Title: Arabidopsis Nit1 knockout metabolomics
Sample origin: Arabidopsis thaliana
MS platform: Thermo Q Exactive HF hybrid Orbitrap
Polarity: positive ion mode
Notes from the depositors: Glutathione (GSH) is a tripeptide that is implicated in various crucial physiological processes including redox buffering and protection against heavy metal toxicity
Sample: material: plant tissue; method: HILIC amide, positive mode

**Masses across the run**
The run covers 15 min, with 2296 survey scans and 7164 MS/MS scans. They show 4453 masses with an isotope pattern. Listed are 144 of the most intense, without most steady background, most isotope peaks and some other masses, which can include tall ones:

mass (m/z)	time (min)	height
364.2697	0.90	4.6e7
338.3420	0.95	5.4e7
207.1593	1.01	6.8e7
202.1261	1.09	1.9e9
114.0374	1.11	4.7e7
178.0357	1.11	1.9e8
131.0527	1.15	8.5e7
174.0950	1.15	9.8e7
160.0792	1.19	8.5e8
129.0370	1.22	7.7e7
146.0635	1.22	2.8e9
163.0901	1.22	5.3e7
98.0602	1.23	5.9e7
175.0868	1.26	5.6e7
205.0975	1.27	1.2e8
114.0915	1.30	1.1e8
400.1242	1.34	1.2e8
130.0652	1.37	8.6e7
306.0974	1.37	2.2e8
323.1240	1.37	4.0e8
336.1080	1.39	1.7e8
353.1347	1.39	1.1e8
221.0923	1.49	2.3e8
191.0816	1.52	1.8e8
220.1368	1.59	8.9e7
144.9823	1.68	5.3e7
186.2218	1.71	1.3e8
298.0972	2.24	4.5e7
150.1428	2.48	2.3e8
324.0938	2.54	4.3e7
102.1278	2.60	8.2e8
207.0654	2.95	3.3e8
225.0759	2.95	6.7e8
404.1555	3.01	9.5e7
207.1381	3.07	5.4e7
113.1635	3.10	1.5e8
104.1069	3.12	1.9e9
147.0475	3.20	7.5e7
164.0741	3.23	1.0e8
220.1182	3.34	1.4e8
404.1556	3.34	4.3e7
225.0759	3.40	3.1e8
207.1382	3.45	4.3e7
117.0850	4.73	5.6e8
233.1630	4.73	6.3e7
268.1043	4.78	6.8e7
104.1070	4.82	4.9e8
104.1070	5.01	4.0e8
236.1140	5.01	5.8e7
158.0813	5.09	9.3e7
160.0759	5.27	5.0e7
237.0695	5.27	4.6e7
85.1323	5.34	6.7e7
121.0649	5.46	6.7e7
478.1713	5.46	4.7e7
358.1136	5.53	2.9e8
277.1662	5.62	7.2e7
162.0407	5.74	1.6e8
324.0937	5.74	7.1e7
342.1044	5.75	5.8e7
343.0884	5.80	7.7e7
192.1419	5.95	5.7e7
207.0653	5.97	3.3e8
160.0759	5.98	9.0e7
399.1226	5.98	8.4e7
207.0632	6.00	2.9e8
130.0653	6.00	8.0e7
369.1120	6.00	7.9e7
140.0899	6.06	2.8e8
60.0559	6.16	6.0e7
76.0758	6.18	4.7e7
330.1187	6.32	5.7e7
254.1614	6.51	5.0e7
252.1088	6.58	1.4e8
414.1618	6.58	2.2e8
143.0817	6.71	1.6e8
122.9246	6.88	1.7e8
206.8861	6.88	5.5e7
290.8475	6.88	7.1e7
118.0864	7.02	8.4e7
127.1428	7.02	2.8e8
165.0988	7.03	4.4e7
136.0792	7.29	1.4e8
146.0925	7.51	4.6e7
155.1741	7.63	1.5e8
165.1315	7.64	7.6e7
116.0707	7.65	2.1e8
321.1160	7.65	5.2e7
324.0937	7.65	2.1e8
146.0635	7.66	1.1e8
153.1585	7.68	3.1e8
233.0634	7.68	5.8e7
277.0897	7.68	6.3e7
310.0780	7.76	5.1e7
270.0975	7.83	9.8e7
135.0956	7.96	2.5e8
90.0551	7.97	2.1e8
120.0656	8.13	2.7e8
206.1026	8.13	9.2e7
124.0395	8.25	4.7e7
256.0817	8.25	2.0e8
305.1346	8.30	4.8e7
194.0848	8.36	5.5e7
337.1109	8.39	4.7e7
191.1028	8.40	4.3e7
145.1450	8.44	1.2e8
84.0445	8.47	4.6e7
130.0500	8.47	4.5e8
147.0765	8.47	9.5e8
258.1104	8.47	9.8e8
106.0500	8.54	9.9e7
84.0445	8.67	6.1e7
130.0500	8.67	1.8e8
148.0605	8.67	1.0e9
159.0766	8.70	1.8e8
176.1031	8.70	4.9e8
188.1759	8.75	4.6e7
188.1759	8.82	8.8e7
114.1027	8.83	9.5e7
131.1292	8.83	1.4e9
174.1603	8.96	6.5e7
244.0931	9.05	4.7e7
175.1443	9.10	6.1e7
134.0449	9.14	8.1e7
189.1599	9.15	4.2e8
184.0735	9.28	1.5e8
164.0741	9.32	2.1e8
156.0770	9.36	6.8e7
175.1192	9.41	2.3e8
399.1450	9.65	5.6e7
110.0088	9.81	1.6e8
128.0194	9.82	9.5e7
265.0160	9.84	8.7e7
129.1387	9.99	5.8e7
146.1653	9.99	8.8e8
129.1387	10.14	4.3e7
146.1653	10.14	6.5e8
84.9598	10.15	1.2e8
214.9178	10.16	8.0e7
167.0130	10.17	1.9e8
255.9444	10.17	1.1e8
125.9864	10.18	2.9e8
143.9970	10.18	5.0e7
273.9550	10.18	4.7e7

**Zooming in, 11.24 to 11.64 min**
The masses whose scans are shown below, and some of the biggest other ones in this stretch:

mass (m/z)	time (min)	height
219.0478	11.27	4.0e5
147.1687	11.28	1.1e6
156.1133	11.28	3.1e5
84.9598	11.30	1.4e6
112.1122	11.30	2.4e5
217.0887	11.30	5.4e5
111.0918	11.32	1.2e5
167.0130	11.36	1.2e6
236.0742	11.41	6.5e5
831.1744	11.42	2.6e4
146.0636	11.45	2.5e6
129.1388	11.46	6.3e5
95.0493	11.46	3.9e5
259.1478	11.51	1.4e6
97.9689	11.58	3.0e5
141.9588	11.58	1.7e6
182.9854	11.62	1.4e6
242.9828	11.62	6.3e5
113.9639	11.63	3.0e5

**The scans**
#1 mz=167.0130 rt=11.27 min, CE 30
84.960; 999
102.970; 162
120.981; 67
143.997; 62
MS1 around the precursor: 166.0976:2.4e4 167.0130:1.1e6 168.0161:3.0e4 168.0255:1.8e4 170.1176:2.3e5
Likely inorganic or metal-containing ion.

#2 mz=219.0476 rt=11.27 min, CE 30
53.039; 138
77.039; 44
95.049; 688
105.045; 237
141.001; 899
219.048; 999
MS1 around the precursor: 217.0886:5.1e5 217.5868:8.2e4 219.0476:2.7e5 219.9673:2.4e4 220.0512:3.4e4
Likely Diphenylsulfone, O=S(=O)(c1ccccc1)c1ccccc1 (C12H10O2S, [M+H]+).
Candidates for C12H10O2S [M+H]+, with the chance of each: Diphenylsulfone, O=S(=O)(c1ccccc1)c1ccccc1: 0.90; something else: 0.10
Assigned peaks: 53.039 C4H5+; 77.039 C6H5+ phenyl; 95.049 C6H7O+; 141.001 C6H5O2S+ (piece *S(=O)(=O)c1ccccc1); 219.048 C12H11O2S+ precursor

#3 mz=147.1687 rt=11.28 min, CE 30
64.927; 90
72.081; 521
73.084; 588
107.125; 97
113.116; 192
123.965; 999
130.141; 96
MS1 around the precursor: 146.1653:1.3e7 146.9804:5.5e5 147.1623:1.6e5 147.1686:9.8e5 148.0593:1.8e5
The ion is C7H20N3+. The selected precursor is its M+1 isotope peak.

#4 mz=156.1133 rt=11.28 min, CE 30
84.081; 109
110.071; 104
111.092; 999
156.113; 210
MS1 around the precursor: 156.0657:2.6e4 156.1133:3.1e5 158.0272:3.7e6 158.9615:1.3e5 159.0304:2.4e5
Ion C7H14N3O+, likely [M+H]+ of C7H13N3O; structure open. Class: Carboxylic acids and derivatives.
Assigned peaks: 84.081 C5H10N+ (loss of C2H4N2O); 110.071 C5H8N3+ (loss of C2H6O); 111.092 C6H11N2+ (loss of CH3NO); 156.113 C7H14N3O+ precursor

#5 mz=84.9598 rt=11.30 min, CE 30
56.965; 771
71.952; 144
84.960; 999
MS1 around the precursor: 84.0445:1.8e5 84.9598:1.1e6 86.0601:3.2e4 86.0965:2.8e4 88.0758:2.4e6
Likely inorganic or metal-containing ion. A better scan would help confirm this.

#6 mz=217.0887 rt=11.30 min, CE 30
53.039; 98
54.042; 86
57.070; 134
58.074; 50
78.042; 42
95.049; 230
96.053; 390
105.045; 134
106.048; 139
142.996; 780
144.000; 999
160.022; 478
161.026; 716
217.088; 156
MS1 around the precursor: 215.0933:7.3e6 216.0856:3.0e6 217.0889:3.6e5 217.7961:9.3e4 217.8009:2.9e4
Reads as magnesium adduct ion (MgC4H16N3O4Na+).

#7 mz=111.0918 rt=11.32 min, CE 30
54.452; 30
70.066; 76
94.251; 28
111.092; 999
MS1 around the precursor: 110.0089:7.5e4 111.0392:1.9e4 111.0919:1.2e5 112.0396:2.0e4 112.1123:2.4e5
The ion is C6H11N2+. Possibly formed in the source.
Assigned peaks: 70.066 C4H8N+ (loss of C2H3N); 111.092 C6H11N2+ precursor

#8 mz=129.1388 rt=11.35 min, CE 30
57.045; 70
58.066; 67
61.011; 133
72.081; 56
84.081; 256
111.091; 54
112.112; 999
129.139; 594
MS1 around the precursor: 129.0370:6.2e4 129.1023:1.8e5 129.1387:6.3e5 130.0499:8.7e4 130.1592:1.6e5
Ion C7H17N2+, likely [M+H]+ of C7H16N2; structure open. Class: Organonitrogen compounds.
Candidates for C7H16N2 [M+H]+, with the chance of each: 3-pyrrolidin-1-ylpropan-1-amine, NCCCN1CCCC1: 0.23; something else: 0.77
Assigned peaks: 57.045 C2H5N2+ (loss of C5H12); 58.066 C3H8N+ (loss of C4H9N); 72.081 C4H10N+ (loss of C3H7N); 84.081 C5H10N+ (loss of C2H7N); 112.112 C7H14N+ (loss of NH3); 129.139 C7H17N2+ precursor

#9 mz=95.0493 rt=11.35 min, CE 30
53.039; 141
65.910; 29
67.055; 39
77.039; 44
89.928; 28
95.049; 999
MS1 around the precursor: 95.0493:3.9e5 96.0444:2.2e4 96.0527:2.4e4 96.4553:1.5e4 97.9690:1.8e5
The ion is C6H7O+.
Assigned peaks: 53.039 C4H5+ (loss of C2H2O); 67.055 C5H7+ (loss of CO); 77.039 C6H5+ (loss of H2O); 95.049 C6H7O+ precursor

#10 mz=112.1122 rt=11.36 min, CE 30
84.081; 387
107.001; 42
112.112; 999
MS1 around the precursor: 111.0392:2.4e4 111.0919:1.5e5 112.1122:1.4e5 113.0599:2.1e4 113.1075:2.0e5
The ion is C7H14N+.
Assigned peaks: 84.081 C5H10N+ (loss of C2H4); 112.112 C7H14N+ precursor

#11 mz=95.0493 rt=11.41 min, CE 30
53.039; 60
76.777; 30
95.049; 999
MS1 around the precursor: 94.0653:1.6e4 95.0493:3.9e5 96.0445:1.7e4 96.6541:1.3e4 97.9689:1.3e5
[M+H]+ of C6H6O; best candidate, uncertain: Phenol, Oc1ccccc1. A better scan would help confirm this.
Candidates for C6H6O [M+H]+, with the chance of each: Phenol, Oc1ccccc1: 0.60; bicyclo[2.2.0]hex-5-en-2-one, O=C1CC2C=CC12: 0.07; tricyclo[3.1.0.02,6]hexan-3-one, O=C1CC2C3C1C23: 0.04; something else: 0.29
Assigned peaks: 53.039 C4H5+ (loss of C2H2O); 95.049 C6H7O+ precursor

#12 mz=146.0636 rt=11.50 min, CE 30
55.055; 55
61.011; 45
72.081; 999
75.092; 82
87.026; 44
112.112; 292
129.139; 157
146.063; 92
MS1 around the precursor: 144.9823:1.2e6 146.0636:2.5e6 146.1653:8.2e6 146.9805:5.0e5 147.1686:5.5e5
Ion C6H12NOS+, likely [M+H]+ of C6H11NOS; structure open.
Candidates for C6H11NOS [M+H]+, with the chance of each: 2-propan-2-yl-1,3-thiazolidin-4-one, CC(C)C1NC(=O)CS1: 0.12; 6,6-dimethylthiomorpholin-3-one, CC1(C)CNC(=O)CS1: 0.05; 2-propyl-1,3-thiazolidin-4-one, CCCC1NC(=O)CS1: 0.04; something else: 0.79
Assigned peaks: 55.055 C4H7+ (loss of C2H5NOS); 61.011 C2H5S+ (loss of C4H7NO); 72.081 C4H10N+ (loss of C2H2OS); 87.026 C4H7S+ (loss of C2H5NO); 146.063 C6H12NOS+ precursor

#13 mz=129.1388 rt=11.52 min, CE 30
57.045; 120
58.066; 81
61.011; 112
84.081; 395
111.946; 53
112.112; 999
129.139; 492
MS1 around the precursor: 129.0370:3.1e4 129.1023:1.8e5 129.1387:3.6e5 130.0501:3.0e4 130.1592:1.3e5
The ion is C7H17N2+. Class: Organonitrogen compounds.
Assigned peaks: 57.045 C2H5N2+ (loss of C5H12); 58.066 C3H8N+ (loss of C4H9N); 84.081 C5H10N+ (loss of C2H7N); 112.112 C7H14N+ (loss of NH3); 129.139 C7H17N2+ precursor

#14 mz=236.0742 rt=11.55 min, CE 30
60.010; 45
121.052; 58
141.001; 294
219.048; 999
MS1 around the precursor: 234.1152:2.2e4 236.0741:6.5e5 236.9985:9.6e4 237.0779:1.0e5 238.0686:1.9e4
The ion is C12H14NO2S+.
Assigned peaks: 141.001 C6H5O2S+ (loss of C6H9N); 219.048 C12H11O2S+ (loss of NH3)

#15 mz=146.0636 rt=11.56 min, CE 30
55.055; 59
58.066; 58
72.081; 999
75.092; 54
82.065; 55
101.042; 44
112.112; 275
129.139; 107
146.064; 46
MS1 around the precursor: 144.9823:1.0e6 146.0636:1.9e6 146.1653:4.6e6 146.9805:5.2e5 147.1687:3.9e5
Ion C6H12NOS+, likely [M+H]+ of C6H11NOS; structure open.
Candidates for C6H11NOS [M+H]+, with the chance of each: 2-propan-2-yl-1,3-thiazolidin-4-one, CC(C)C1NC(=O)CS1: 0.12; 6,6-dimethylthiomorpholin-3-one, CC1(C)CNC(=O)CS1: 0.05; 2-propyl-1,3-thiazolidin-4-one, CCCC1NC(=O)CS1: 0.04; something else: 0.79
Assigned peaks: 55.055 C4H7+ (loss of C2H5NOS); 58.066 C3H8N+ (loss of C3H4OS); 72.081 C4H10N+ (loss of C2H2OS); 82.065 C5H8N+ (loss of CH4OS); 101.042 C5H9S+ (loss of CH3NO); 146.064 C6H12NOS+ precursor

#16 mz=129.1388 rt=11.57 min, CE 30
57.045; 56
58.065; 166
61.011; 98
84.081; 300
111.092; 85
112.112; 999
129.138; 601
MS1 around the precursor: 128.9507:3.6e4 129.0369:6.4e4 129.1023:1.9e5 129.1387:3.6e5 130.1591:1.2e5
Ion C7H17N2+, likely [M+H]+ of C7H16N2; structure open. Class: Organonitrogen compounds.
Candidates for C7H16N2 [M+H]+, with the chance of each: 3-pyrrolidin-1-ylpropan-1-amine, NCCCN1CCCC1: 0.23; something else: 0.77
Assigned peaks: 57.045 C2H5N2+ (loss of C5H12); 58.065 C3H8N+ (loss of C4H9N); 84.081 C5H10N+ (loss of C2H7N); 112.112 C7H14N+ (loss of NH3); 129.138 C7H17N2+ precursor

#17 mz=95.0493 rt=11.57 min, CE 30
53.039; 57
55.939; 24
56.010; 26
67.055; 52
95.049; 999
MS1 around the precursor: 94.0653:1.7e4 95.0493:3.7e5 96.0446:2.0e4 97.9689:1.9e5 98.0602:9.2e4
The ion is C6H7O+.
Candidates, with the chance of each: Phenol, Oc1ccccc1 as [M+H]+: 0.34; bicyclo[2.2.0]hex-5-en-2-one, O=C1CC2C=CC12 as [M+H]+: 0.09; hex-3-en-5-yn-2-one, C#CC=CC(C)=O as [M+H]+: 0.05; 5-Methylfurfuryl alcohol, Cc1ccc(CO)o1 as [M+H-H2O]+: 0.05; something else: 0.47
Assigned peaks: 53.039 C4H5+ (loss of C2H2O); 67.055 C5H7+ (loss of CO); 95.049 C6H7O+ precursor

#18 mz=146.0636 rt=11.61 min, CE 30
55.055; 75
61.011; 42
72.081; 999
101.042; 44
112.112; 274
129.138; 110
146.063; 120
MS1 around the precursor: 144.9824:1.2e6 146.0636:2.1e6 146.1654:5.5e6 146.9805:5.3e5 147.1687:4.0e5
Ion C6H12NOS+, likely [M+H]+ of C6H11NOS; structure open.
Candidates for C6H11NOS [M+H]+, with the chance of each: 2-propan-2-yl-1,3-thiazolidin-4-one, CC(C)C1NC(=O)CS1: 0.12; 6,6-dimethylthiomorpholin-3-one, CC1(C)CNC(=O)CS1: 0.05; 2-propyl-1,3-thiazolidin-4-one, CCCC1NC(=O)CS1: 0.04; something else: 0.79
Assigned peaks: 55.055 C4H7+ (loss of C2H5NOS); 61.011 C2H5S+ (loss of C4H7NO); 72.081 C4H10N+ (loss of C2H2OS); 101.042 C5H9S+ (loss of CH3NO); 146.063 C6H12NOS+ precursor

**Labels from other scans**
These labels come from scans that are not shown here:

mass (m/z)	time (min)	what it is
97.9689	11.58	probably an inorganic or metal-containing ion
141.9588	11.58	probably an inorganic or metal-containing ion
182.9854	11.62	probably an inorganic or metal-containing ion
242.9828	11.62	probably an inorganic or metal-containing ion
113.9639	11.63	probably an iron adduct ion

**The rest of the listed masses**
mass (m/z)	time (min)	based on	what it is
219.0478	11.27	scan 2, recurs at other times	likely Diphenylsulfone, C12H10O2S [M+H]+, usually a lab contaminant (perhaps background, or a peak's tail)
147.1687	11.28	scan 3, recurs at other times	perhaps an isotope peak of C7H20N3+ (perhaps background, or a peak's tail)
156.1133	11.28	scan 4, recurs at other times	probably C7H13N3O [M+H]+ (perhaps background, or a peak's tail)
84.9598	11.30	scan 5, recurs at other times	probably an inorganic or metal-containing ion (perhaps background, or a peak's tail)
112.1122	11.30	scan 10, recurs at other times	C7H14N+ (perhaps background, or a peak's tail)
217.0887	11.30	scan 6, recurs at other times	probably a magnesium adduct ion (perhaps background, or a peak's tail)
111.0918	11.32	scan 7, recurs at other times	probably C6H11N2+ (perhaps background, or a peak's tail)
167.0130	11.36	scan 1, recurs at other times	probably an inorganic or metal-containing ion (perhaps background, or a peak's tail)
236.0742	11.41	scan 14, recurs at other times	C12H14NO2S+ (perhaps background, or a peak's tail)
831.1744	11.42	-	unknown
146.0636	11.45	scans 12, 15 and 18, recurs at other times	probably C6H11NOS [M+H]+ (perhaps background, or a peak's tail)
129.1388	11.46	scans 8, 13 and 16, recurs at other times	probably C7H16N2 [M+H]+ (perhaps background, or a peak's tail)
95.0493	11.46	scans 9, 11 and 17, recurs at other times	tentatively Phenol, C6H6O [M+H]+ (perhaps background, or a peak's tail)
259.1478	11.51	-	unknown